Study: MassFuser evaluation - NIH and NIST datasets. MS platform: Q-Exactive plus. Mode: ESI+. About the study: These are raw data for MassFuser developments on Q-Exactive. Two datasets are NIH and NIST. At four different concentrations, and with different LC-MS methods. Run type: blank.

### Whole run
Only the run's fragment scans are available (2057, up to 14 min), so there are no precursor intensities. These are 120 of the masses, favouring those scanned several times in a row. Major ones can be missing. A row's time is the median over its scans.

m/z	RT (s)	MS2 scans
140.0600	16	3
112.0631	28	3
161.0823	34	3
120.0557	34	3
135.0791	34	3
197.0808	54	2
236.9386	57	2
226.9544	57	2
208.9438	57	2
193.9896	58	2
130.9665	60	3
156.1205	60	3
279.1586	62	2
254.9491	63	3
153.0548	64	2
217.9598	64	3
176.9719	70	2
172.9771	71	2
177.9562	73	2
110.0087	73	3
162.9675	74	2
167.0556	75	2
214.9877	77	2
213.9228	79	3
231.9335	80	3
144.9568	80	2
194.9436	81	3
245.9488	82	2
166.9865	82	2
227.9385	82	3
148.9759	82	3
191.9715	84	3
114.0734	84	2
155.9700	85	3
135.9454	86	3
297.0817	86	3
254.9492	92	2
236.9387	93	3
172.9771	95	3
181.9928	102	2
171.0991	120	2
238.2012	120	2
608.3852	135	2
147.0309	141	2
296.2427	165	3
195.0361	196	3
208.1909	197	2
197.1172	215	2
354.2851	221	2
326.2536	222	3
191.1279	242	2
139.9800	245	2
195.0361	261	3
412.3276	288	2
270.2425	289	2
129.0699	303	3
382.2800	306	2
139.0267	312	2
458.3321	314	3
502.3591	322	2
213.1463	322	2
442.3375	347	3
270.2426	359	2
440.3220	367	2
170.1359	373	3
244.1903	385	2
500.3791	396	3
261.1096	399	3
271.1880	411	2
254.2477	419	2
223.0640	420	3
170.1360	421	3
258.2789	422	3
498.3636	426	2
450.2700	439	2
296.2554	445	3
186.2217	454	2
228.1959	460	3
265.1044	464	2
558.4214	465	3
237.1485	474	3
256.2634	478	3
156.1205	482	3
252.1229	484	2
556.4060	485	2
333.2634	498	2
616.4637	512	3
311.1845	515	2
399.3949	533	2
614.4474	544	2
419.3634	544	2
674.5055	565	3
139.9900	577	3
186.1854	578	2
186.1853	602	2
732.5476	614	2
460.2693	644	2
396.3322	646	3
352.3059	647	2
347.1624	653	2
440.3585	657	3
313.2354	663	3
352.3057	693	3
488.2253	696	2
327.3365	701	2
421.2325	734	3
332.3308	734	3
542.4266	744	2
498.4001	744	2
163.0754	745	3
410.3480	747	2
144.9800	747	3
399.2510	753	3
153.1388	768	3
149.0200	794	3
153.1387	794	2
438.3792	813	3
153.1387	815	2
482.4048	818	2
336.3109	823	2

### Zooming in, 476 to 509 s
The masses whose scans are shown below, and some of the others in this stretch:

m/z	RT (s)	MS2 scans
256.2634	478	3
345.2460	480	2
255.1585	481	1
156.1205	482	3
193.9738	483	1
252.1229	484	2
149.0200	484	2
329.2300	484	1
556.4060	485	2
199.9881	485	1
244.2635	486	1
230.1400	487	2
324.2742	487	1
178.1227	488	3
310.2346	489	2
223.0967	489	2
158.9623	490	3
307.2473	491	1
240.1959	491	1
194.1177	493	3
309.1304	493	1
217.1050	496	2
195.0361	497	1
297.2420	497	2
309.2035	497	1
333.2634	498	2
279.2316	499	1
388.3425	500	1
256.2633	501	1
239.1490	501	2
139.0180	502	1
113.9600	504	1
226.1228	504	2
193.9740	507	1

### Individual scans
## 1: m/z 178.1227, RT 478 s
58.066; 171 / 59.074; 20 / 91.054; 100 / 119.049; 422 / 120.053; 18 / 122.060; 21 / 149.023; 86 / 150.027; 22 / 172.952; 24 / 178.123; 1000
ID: The ion is C11H16NO+. Estimated probability 1.00.
Candidates for C11H16NO [M]+, with the chance of each: (3-formylphenyl)methyl-trimethylazanium, C[N+](C)(C)Cc1cccc(C=O)c1 (34%); (2-formylphenyl)methyl-trimethylazanium, C[N+](C)(C)Cc1ccccc1C=O (27%); trimethyl(phenacyl)azanium, C[N+](C)(C)CC(=O)c1ccccc1 (16%); (4-formylphenyl)methyl-trimethylazanium, C[N+](C)(C)Cc1ccc(C=O)cc1 (4%); something else (19%)
Peak assignments: 58.066 C3H8N+; 91.054 C7H7+ (C4H9NO lost); 119.049 C8H7O+ (C3H9N lost); 122.060 C7H8NO+ (C4H8 lost); 178.123 C11H16NO+ (precursor)

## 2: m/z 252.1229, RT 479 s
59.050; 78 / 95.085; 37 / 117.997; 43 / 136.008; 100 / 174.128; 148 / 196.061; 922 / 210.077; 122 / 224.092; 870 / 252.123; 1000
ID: Likely CCOC(=O)c1cc(C(=O)OCC)c(C)nc1C (C13H17NO4, [M+H]+). Estimated probability 0.71. Likely class: Pyridines and derivatives.
Candidates for C13H17NO4 [M+H]+, with the chance of each: CCOC(=O)c1cc(C(=O)OCC)c(C)nc1C (71%); diethyl 2-ethylpyridine-3,5-dicarboxylate, CCOC(=O)c1cnc(CC)c(C(=O)OCC)c1 (8%); something else (21%)
Peak assignments: 59.050 C3H7O+; 95.085 C7H11+; 174.128 C12H16N+ (CH2O4 lost); 196.061 C9H10NO4+ (C4H8 lost); 210.077 C10H12NO4+ (C3H6 lost); 224.092 C11H14NO4+ (C2H4 lost); 252.123 C13H18NO4+ (precursor)

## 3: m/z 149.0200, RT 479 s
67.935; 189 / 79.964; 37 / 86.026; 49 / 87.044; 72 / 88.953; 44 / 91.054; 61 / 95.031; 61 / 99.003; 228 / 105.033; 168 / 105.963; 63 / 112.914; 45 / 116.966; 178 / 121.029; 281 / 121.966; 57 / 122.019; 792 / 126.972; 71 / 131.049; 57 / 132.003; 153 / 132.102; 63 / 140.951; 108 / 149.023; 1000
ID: No formula scored well. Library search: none.

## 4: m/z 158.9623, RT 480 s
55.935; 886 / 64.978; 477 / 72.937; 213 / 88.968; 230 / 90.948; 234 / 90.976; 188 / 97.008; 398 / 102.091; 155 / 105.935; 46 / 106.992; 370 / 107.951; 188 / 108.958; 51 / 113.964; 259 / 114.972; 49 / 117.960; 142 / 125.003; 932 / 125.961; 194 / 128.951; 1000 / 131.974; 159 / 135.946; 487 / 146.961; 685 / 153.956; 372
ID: Reads as salt cluster ion. Estimated probability 0.80.

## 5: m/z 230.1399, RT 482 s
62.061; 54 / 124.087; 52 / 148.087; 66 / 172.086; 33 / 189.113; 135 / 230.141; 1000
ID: Best ion formula, uncertain: C12H16N5+. This spectrum alone may not be enough to confirm it. Estimated probability 0.84.
Peak assignments: 124.087 C6H10N3+; 148.087 C8H10N3+ (C4H6N2 lost); 172.086 C10H10N3+ (C2H6N2 lost); 189.113 C10H13N4+ (C2H3N lost); 230.141 C12H16N5+ (precursor)

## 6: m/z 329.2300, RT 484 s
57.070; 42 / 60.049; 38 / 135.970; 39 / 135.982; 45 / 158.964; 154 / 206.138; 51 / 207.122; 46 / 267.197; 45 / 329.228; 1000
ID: The ion is C16H34NaO5+. This ion alone may not settle the call.

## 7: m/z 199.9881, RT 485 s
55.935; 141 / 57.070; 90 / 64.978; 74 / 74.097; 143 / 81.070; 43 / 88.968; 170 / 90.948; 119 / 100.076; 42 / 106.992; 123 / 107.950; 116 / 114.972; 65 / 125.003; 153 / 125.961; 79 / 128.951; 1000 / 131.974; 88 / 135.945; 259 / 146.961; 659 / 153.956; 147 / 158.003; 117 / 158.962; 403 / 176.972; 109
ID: Reads as inorganic or metal-containing ion. Estimated probability 0.80.

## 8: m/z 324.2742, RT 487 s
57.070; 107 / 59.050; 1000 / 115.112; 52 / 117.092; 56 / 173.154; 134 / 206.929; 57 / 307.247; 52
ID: Ion C16H38NO5+, likely [M+NH4]+ of C16H34O5; structure open. Estimated probability 0.97. Likely class: Organooxygen compounds.
Peak assignments: 57.070 C4H9+; 59.050 C3H7O+; 115.112 C7H15O+; 117.092 C6H13O2+; 173.154 C10H21O2+; 307.247 C16H35O5+ (NH3 lost)

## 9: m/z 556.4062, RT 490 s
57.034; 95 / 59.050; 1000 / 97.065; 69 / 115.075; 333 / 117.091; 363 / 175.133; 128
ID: Ion C27H58NO10+, likely [M+NH4]+ of C27H54O10; structure open. Estimated probability 0.95. Likely class: Organooxygen compounds.
Candidates for C27H54O10 [M+NH4]+, with the chance of each: CC(O)COC(C)COC(C)COC(C)COC(C)COC(C)COC(C)COC(C)COCC1CO1 (in silico) (11%); CC(CO)OCC(C)OCC(C)OCC(C)OCC(C)OCC(C)OCC(C)OCC(C)OCC1CO1 (in silico) (3%); something else (86%)
Peak assignments: 57.034 C3H5O+; 59.050 C3H7O+; 97.065 C6H9O+; 115.075 C6H11O2+; 117.091 C6H13O2+; 175.133 C9H19O3+

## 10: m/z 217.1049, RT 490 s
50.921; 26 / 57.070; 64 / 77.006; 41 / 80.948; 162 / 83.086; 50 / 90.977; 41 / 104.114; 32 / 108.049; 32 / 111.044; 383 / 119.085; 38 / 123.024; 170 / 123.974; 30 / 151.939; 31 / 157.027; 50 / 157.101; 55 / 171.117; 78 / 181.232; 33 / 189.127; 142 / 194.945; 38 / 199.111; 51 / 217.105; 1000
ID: No formula scored well. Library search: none.

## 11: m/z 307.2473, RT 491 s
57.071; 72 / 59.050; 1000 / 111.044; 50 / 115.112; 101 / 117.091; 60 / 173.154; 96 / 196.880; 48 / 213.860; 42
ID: Elutes with scan 8, and together they fit one molecule, C16H34O5, as [M+NH4]+ there and [M+H]+ here. So this ion is probably C16H35O5+.
Peak assignments: 57.071 C4H9+; 59.050 C3H7O+; 111.044 C6H7O2+; 115.112 C7H15O+; 117.091 C6H13O2+; 173.154 C10H21O2+

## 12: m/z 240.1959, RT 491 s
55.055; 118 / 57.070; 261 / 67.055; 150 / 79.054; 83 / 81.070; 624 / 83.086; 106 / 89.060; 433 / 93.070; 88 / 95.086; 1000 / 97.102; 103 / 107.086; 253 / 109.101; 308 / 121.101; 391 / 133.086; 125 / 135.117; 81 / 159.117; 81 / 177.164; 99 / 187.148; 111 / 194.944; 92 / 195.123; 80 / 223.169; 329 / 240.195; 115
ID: The ion is C14H26NO2+. Estimated probability 0.99.
Peak assignments: 55.055 C4H7+; 57.070 C4H9+; 67.055 C5H7+; 79.054 C6H7+; 81.070 C6H9+; 83.086 C6H11+; 93.070 C7H9+; 95.086 C7H11+; 97.102 C7H13+; 107.086 C8H11+; 109.101 C8H13+; 121.101 C9H13+; 135.117 C10H15+; 159.117 C12H15+; 177.164 C13H21+ (CH5NO2 lost); 187.148 C14H19+ (2 H2O + NH3 lost); 223.169 C14H23O2+ (NH3 lost); 240.195 C14H26NO2+ (precursor)

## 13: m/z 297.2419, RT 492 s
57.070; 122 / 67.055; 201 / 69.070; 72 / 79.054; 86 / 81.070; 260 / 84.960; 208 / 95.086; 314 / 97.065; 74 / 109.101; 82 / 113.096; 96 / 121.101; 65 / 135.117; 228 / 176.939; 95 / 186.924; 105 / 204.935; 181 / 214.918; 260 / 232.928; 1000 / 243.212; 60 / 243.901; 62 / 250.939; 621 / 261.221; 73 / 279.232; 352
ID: The ion is C18H33O3+. Some main peaks are unassigned, so the spectrum may be mixed.

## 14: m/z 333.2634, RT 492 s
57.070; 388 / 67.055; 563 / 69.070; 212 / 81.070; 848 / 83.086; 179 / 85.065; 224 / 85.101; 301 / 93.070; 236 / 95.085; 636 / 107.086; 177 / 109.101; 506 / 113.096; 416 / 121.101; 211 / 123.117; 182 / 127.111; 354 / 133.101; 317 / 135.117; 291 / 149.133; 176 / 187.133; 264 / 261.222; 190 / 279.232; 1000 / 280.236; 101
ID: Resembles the [M+H]+ spectrum of FA 18:1;O2 (m/z 315.2530); the precursor differs by +H2O. That gives C18H37O5+. Probably water added: a hydrated form, or a less dehydrated ion of the same compound; the site is not known. The formula is firmer than the structure.
Peak assignments: 57.070 C4H9+; 67.055 C5H7+; 69.070 C5H9+; 81.070 C6H9+; 83.086 C6H11+; 85.065 C5H9O+; 85.101 C6H13+; 93.070 C7H9+; 95.085 C7H11+; 107.086 C8H11+; 109.101 C8H13+; 113.096 C7H13O+; 121.101 C9H13+; 123.117 C9H15+; 127.111 C8H15O+; 133.101 C10H13+; 135.117 C10H15+; 149.133 C11H17+; 187.133 C10H19O3+; 261.222 C18H29O+; 279.232 C18H31O2+ (3 H2O lost)

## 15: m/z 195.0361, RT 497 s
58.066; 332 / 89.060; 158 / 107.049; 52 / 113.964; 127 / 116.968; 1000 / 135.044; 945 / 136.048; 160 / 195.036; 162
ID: No formula scored well. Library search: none.

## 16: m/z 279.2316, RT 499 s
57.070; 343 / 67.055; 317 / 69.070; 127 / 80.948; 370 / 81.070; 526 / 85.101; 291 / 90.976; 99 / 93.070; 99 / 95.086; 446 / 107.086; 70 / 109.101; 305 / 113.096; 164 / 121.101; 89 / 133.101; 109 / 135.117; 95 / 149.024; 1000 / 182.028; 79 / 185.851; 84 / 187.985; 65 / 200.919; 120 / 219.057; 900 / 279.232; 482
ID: The ion is C18H31O2+. Estimated probability 1.00.
Peak assignments: 57.070 C4H9+; 67.055 C5H7+; 69.070 C5H9+; 81.070 C6H9+; 85.101 C6H13+; 93.070 C7H9+; 95.086 C7H11+; 107.086 C8H11+; 109.101 C8H13+; 113.096 C7H13O+; 121.101 C9H13+; 133.101 C10H13+; 135.117 C10H15+; 279.232 C18H31O2+ (precursor)

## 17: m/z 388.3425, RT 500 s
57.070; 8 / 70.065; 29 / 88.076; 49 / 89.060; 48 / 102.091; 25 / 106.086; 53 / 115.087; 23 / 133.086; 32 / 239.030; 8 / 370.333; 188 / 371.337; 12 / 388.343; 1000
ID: The ion is C22H46NO4+. Estimated probability 0.98.
Candidates for C22H45NO4 [M+H]+, with the chance of each: 18-[bis(2-hydroxyethyl)amino]octadecanoic acid, O=C(O)CCCCCCCCCCCCCCCCCN(CCO)CCO (16%); something else (84%)
Peak assignments: 57.070 C4H9+; 70.065 C4H8N+; 88.076 C4H10NO+; 102.091 C5H12NO+; 106.086 C4H12NO2+; 370.333 C22H44NO3+ (H2O lost); 388.343 C22H46NO4+ (precursor)

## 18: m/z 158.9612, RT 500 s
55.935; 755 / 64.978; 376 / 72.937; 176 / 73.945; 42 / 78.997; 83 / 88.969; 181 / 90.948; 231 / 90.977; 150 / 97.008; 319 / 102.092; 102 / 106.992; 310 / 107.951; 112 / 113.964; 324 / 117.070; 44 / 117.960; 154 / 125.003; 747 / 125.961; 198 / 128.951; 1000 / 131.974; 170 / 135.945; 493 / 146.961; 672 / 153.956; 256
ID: Reads as inorganic or metal-containing ion. Estimated probability 0.80.

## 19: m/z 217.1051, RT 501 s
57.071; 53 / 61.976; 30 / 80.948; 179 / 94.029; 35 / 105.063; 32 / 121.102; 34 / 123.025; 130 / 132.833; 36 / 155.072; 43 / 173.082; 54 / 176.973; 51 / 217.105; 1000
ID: No formula scored well. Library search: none.

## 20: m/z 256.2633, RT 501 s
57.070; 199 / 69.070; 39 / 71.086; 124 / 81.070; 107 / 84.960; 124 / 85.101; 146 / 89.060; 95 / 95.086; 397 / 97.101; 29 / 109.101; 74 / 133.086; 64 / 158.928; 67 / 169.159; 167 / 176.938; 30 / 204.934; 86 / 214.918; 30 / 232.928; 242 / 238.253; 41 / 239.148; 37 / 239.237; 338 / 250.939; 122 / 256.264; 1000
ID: Ion C16H34NO+, likely [M+H]+ of C16H33NO; structure open. Estimated probability 0.81.
Peak assignments: 57.070 C4H9+; 69.070 C5H9+; 71.086 C5H11+; 81.070 C6H9+; 85.101 C6H13+; 95.086 C7H11+; 97.101 C7H13+; 109.101 C8H13+; 169.159 C11H21O+ (C5H13N lost); 238.253 C16H32N+ (H2O lost); 239.237 C16H31O+ (NH3 lost); 256.264 C16H34NO+ (precursor)

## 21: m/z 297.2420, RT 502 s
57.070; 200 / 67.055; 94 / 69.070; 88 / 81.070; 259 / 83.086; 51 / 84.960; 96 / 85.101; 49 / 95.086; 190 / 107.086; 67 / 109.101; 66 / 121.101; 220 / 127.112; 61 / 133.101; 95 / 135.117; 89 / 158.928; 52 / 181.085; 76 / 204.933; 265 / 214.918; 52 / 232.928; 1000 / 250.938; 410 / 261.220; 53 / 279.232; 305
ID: The ion is C18H33O3+. Some main peaks are unassigned, so the spectrum may be mixed.

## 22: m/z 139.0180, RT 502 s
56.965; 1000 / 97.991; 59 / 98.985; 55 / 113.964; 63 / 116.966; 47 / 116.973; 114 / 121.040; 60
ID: Reads as inorganic or metal-containing ion. Estimated probability 0.80.

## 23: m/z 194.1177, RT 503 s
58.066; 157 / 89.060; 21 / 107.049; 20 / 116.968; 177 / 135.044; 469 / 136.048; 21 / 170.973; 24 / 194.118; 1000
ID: [M]+ of C11H16NO2; a weak lead is (4-carboxyphenyl)methyl-trimethylazanium, C[N+](C)(C)Cc1ccc(C(=O)O)cc1 or something close to it. Estimated probability 0.52.
Candidates for C11H16NO2 [M]+, with the chance of each: (4-carboxyphenyl)methyl-trimethylazanium, C[N+](C)(C)Cc1ccc(C(=O)O)cc1 (34%); (3-carboxyphenyl)methyl-trimethylazanium, C[N+](C)(C)Cc1cccc(C(=O)O)c1 (6%); something else (60%)
Peak assignments: 58.066 C3H8N+; 107.049 C7H7O+ (C4H9NO lost); 135.044 C8H7O2+ (C3H9N lost); 194.118 C11H16NO2+ (precursor)

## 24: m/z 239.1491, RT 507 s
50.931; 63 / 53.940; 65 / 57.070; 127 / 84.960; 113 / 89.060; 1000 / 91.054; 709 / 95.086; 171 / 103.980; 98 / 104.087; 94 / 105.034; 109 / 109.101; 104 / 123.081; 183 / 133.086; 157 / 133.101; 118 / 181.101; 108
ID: [M+H]+ of C10H22O6; best candidate, uncertain: pentaethylene glycol, OCCOCCOCCOCCOCCO. Estimated probability 0.52.
Candidates for C10H22O6 [M+H]+, with the chance of each: pentaethylene glycol, OCCOCCOCCOCCOCCO (52%); something else (48%)
Peak assignments: 57.070 C4H9+; 89.060 C4H9O2+; 91.054 C7H7+; 95.086 C7H11+; 105.034 C7H5O+; 109.101 C8H13+; 123.081 C8H11O+; 133.086 C6H13O3+

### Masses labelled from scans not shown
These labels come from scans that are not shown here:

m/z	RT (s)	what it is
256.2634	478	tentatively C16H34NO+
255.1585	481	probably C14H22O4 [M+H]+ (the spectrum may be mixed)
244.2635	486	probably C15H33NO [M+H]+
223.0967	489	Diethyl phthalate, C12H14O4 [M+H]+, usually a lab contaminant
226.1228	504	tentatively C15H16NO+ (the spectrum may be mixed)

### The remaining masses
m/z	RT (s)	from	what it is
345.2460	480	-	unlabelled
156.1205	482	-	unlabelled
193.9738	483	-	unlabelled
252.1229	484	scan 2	likely CCOC(=O)c1cc(C(=O)OCC)c(C)nc1C, C13H17NO4 [M+H]+
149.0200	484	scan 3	unlabelled
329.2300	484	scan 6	probably C16H34NaO5+
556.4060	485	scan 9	probably C27H54O10 [M+NH4]+
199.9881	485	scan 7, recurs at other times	probably an inorganic or metal-containing ion (perhaps background, or a peak's tail)
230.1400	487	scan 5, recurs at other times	tentatively C12H16N5+ (perhaps background, or a peak's tail)
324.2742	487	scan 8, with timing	probably [M+NH4]+ of the molecule that gives 307.2473 (C16H34O5)
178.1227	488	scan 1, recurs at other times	C11H16NO+ (perhaps background, or a peak's tail)
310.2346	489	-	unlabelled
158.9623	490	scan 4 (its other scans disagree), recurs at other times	probably a salt cluster ion (perhaps background, or a peak's tail)
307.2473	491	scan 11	probably C16H34O5 [M+H]+
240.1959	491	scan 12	C14H26NO2+
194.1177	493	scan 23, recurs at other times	tentatively (4-carboxyphenyl)methyl-trimethylazanium or an isomer, C11H16NO2 [M]+, usually a lab contaminant (perhaps background, or a peak's tail)
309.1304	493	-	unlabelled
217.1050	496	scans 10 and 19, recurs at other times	unlabelled (perhaps background, or a peak's tail)
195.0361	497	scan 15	unlabelled
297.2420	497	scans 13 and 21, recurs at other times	probably C18H33O3+ (the spectrum may be mixed) (perhaps background, or a peak's tail)
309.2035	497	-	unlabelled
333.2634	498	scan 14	C18H37O5+
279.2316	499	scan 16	C18H31O2+
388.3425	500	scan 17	C22H46NO4+
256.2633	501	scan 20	probably C16H33NO [M+H]+
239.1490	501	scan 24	tentatively pentaethylene glycol, C10H22O6 [M+H]+, usually a lab contaminant
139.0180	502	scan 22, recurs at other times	probably an inorganic or metal-containing ion (perhaps background, or a peak's tail)
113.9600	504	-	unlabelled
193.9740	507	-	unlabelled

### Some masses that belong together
- At 491 s, 2 masses probably come from one molecule, C16H34O5: 307.2473 [M+H]+ and 324.2742 [M+NH4]+.